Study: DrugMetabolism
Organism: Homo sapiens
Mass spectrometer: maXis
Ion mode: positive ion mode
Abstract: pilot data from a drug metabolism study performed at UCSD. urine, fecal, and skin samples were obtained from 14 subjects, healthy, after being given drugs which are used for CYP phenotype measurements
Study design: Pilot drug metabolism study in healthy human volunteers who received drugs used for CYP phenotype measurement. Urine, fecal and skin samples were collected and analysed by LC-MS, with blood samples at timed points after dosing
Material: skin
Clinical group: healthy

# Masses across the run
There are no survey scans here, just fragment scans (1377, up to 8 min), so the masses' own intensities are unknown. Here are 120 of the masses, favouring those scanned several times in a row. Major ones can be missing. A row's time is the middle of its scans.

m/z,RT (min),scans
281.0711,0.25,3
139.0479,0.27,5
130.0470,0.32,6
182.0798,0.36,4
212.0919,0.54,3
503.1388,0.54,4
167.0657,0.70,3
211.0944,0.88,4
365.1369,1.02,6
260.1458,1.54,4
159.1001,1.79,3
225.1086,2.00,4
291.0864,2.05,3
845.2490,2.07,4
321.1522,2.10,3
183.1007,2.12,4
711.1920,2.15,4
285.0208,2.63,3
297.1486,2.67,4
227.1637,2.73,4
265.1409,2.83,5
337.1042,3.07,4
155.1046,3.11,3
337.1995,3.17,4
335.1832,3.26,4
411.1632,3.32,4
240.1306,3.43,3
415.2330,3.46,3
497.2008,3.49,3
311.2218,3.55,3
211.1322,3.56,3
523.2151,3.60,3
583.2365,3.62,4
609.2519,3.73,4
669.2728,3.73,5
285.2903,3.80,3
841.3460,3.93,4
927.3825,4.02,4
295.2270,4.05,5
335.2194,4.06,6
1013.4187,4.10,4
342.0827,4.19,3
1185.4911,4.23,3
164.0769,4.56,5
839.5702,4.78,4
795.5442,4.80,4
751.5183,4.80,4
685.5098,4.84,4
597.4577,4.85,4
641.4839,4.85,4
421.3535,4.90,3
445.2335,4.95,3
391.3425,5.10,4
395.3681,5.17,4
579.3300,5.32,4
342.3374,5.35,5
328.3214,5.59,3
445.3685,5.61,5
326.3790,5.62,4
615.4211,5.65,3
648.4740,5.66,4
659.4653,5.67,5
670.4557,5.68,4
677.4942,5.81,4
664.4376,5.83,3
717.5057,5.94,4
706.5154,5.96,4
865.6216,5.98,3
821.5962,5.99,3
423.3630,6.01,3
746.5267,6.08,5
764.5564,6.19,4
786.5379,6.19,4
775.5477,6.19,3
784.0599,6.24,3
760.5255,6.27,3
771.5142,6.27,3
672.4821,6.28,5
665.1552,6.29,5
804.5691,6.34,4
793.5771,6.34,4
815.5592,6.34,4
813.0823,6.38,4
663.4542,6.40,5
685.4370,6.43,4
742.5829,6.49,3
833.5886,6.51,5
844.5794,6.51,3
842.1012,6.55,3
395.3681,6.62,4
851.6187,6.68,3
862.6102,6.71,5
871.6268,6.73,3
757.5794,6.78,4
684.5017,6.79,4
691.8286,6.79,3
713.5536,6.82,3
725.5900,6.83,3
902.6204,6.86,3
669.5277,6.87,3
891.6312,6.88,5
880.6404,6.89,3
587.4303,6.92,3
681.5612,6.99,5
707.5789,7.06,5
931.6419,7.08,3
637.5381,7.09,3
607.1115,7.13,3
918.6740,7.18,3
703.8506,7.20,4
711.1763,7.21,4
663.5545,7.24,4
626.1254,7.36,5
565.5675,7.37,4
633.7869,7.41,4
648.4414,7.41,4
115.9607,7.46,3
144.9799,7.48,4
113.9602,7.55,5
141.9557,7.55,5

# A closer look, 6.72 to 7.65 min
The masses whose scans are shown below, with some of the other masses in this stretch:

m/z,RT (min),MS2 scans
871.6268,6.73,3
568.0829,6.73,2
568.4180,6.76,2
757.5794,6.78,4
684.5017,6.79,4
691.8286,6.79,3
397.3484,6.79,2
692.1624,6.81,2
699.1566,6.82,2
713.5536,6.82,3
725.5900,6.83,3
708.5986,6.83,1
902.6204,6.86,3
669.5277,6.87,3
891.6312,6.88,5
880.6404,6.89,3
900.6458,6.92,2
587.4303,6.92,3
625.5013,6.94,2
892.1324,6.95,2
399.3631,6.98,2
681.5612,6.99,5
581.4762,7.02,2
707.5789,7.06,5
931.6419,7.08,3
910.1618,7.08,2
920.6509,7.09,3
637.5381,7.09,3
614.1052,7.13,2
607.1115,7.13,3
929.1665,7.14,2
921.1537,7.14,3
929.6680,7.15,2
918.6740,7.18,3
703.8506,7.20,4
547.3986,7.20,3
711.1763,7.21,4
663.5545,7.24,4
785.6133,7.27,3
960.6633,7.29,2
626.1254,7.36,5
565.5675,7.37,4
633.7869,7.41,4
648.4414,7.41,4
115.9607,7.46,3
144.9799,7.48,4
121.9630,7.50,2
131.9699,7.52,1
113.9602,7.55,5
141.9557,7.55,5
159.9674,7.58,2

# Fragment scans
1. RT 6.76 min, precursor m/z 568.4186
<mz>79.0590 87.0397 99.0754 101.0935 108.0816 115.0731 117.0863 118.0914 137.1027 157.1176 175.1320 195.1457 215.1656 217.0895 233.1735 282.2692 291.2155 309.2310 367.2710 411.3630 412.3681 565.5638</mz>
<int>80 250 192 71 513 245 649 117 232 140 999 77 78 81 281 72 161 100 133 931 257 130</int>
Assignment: Fragments with one fitting formula: 108.0816 C7H10N+.

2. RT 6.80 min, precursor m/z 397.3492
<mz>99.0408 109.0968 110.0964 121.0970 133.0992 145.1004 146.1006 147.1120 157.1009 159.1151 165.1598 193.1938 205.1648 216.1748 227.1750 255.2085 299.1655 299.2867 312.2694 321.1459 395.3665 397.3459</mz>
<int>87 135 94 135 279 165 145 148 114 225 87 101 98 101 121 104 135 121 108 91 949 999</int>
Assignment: Ion formula probably C28H45O+. This scan alone may not settle the call.

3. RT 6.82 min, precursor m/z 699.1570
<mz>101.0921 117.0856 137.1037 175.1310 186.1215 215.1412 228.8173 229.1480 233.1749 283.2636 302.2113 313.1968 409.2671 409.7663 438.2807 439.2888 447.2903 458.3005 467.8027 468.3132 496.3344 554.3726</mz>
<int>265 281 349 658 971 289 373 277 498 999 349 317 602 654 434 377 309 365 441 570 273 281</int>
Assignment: No annotation.

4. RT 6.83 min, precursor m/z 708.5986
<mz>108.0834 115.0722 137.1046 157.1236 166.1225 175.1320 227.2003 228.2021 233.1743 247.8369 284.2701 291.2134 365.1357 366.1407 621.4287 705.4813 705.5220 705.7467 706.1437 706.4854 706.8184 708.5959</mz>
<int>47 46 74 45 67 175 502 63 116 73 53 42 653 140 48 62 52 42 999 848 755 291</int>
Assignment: Ion formula probably C39H82NO9+. Much of the strong signal is not assigned to this ion.

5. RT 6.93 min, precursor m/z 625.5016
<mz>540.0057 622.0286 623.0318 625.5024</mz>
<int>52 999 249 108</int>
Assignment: The ion is C35H70NaO7+. Another ion of the same compound would help confirm this. Much of the strong signal is not assigned to this ion.

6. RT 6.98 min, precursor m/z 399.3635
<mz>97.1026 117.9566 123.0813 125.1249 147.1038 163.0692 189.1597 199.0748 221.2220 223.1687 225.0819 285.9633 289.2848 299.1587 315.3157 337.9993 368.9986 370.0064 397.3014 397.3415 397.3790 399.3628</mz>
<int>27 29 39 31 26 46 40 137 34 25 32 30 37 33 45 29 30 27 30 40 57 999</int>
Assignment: Ion formula probably C28H47O+. This scan alone may not settle the call.

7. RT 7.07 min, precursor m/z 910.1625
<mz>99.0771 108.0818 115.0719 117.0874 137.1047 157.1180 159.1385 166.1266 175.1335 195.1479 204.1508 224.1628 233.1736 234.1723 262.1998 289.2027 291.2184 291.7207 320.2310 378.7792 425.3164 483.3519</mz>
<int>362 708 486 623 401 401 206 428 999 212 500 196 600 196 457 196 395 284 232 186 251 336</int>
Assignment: Fragments with one fitting formula: 159.1385 C9H19O2+, 108.0818 C7H10N+.

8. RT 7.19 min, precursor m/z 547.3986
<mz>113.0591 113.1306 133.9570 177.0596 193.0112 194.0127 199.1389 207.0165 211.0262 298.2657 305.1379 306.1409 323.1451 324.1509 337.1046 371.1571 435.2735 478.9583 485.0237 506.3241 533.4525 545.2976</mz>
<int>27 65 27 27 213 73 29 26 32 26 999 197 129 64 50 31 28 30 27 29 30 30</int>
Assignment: Likely formula C33H54O6 ([M+H]+, ion C33H55O6+).
Fragment ions:
  113.1306: C8H17+
  193.0112: C9H5O5+
  305.1379: C17H21O5+
  323.1451: C17H23O6+

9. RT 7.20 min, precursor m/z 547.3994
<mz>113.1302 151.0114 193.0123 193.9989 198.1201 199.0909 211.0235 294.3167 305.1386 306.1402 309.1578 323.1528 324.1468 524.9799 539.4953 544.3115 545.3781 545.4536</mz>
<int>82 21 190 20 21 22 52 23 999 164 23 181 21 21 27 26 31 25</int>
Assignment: Tentatively Tris(2-ethylhexyl)trimellitate, CCCCC(CC)COC(=O)c1ccc(C(=O)OCC(CC)CCCC)c(C(=O)OCC(CC)CCCC)c1 or a related isomer (C33H54O6, [M+H]+). This scan alone may not settle the call.
Ranked candidates for C33H54O6 [M+H]+:
  Tris(2-ethylhexyl)trimellitate, CCCCC(CC)COC(=O)c1ccc(C(=O)OCC(CC)CCCC)c(C(=O)OCC(CC)CCCC)c1, p=0.35
  trioctyl benzene-1,2,4-tricarboxylate, CCCCCCCCOC(=O)c1ccc(C(=O)OCCCCCCCC)c(C(=O)OCCCCCCCC)c1, p=0.16
  tris(2-methylheptyl) benzene-1,2,4-tricarboxylate, CCCCCC(C)COC(=O)c1ccc(C(=O)OCC(C)CCCCC)c(C(=O)OCC(C)CCCCC)c1, p=0.09
  CCCCCC(C)COC(=O)c1ccc(C(=O)OCCC(C)CCCC)c(C(=O)OCCCCC(C)CC)c1, p=0.03
  none of these, p=0.37
Fragment ions:
  193.0123: C9H5O5+
  211.0235: C9H7O6+
  305.1386: C17H21O5+

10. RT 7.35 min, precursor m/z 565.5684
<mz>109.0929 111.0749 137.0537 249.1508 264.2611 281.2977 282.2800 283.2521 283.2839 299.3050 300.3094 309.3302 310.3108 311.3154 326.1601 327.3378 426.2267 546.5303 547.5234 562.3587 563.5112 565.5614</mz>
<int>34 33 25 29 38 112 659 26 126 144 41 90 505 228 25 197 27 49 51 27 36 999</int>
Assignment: [M+H]+ of C36H72N2O2; probably N-[2-(hexadecanoylamino)ethyl]octadecanamide, CCCCCCCCCCCCCCCCCC(=O)NCCNC(=O)CCCCCCCCCCCCCCC or a near isomer.
Fragment ions:
  282.2800: C18H36NO+
  299.3050: C18H39N2O+
  310.3108: C20H40NO+
  327.3378: C20H43N2O+
  565.5614: C36H73N2O2+ (precursor)

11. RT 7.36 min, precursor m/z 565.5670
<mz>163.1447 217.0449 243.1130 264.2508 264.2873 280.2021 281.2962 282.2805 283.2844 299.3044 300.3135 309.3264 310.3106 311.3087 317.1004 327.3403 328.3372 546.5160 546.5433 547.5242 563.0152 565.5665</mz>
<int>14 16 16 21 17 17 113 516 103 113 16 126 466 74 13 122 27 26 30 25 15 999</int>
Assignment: [M+H]+ of C36H72N2O2; probably N-[2-(hexadecanoylamino)ethyl]octadecanamide, CCCCCCCCCCCCCCCCCC(=O)NCCNC(=O)CCCCCCCCCCCCCCC or a near isomer.
Fragment ions:
  281.2962: C18H37N2+
  282.2805: C18H36NO+
  299.3044: C18H39N2O+
  309.3264: C20H41N2+
  310.3106: C20H40NO+
  565.5665: C36H73N2O2+ (precursor)

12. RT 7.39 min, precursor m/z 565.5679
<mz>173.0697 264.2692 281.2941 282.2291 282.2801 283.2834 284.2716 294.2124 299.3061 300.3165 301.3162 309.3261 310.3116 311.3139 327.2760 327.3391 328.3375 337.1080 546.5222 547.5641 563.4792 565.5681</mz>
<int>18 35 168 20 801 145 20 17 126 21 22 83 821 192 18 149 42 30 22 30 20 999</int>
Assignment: [M+H]+ of C36H72N2O2; probably N-[2-(hexadecanoylamino)ethyl]octadecanamide, CCCCCCCCCCCCCCCCCC(=O)NCCNC(=O)CCCCCCCCCCCCCCC or a near isomer.
Fragment ions:
  264.2692: C18H34N+
  281.2941: C18H37N2+
  282.2801: C18H36NO+
  299.3061: C18H39N2O+
  309.3261: C20H41N2+
  310.3116: C20H40NO+
  327.3391: C20H43N2O+
  565.5681: C36H73N2O2+ (precursor)

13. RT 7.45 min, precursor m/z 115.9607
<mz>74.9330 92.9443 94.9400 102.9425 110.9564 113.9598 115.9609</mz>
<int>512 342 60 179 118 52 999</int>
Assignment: Reads as inorganic or metal-containing ion.

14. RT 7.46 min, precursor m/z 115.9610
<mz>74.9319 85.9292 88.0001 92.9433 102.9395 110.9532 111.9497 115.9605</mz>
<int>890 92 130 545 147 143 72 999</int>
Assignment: Reads as inorganic or metal-containing ion.

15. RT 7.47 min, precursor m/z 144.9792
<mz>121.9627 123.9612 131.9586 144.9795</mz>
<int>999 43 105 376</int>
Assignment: Reads as inorganic or metal-containing ion. This scan alone may not settle the call.

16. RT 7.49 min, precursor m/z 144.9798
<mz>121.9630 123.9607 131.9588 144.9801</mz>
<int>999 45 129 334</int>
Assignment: Reads as inorganic or metal-containing ion. This scan alone may not settle the call.

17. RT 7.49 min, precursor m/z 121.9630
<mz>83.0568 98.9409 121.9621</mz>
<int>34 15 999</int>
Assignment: Reads as inorganic or metal-containing ion. This scan alone may not settle the call.

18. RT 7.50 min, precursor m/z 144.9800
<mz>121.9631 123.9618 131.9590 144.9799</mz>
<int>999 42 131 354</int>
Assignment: Reads as inorganic or metal-containing ion. This scan alone may not settle the call.

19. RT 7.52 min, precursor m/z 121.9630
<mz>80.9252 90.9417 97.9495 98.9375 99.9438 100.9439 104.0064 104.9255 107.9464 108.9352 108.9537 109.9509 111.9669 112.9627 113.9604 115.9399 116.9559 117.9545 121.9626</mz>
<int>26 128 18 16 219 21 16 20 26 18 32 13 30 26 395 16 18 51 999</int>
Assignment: Reads as inorganic or metal-containing ion.

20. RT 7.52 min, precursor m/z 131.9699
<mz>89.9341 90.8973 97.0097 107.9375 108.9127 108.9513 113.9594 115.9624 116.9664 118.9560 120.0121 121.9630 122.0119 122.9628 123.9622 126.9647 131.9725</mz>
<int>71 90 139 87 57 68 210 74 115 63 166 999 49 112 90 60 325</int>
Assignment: Reads as inorganic or metal-containing ion. This scan alone may not settle the call.

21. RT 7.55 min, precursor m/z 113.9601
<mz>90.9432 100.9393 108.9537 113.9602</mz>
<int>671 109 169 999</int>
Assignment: Reads as inorganic or metal-containing ion.

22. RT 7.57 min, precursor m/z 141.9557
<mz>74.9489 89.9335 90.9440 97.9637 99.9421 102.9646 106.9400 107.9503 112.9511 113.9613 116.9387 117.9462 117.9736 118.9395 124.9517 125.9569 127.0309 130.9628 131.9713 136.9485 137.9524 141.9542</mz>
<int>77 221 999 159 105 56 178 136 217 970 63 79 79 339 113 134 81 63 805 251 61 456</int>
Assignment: Reads as inorganic or metal-containing ion.

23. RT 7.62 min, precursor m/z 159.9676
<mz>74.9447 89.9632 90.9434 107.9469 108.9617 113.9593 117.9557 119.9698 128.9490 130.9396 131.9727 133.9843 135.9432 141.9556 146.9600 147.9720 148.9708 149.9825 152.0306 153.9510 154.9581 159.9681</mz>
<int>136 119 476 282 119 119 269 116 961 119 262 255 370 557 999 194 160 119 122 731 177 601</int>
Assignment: Reads as inorganic or metal-containing ion.

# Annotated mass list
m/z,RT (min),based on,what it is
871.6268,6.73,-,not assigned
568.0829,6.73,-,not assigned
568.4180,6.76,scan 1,not assigned
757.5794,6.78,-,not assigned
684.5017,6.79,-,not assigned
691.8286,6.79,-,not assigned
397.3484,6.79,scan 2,tentatively C28H45O+
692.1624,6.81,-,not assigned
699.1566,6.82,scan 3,not assigned
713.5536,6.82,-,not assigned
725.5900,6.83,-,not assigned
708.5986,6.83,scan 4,tentatively C39H82NO9+ (the spectrum may be mixed)
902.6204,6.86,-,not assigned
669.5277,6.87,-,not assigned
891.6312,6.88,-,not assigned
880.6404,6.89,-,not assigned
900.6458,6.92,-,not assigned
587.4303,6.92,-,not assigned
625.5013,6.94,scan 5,probably C35H70NaO7+ (the spectrum may be mixed)
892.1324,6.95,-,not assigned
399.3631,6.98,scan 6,tentatively C28H47O+
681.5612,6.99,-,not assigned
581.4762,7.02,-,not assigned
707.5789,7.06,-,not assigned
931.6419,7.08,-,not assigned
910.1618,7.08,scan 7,not assigned
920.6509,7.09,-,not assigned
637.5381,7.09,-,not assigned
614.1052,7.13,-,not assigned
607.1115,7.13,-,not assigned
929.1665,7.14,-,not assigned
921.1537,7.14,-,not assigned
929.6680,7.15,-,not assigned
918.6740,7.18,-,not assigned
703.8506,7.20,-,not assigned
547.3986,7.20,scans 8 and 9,"tentatively Tris(2-ethylhexyl)trimellitate or an isomer, C33H54O6 [M+H]+, usually a lab contaminant"
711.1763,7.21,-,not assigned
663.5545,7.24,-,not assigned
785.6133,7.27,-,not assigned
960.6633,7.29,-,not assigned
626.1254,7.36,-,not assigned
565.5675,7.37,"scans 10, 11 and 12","likely N-[2-(hexadecanoylamino)ethyl]octadecanamide or an isomer, C36H72N2O2 [M+H]+, usually a lab contaminant"
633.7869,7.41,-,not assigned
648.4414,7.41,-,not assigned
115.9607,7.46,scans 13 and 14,probably an inorganic or metal-containing ion
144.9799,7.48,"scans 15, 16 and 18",probably an inorganic or metal-containing ion
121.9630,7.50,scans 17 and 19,probably an inorganic or metal-containing ion
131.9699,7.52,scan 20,probably an inorganic or metal-containing ion
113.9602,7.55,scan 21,probably an inorganic or metal-containing ion
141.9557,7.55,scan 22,probably an inorganic or metal-containing ion
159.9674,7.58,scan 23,probably an inorganic or metal-containing ion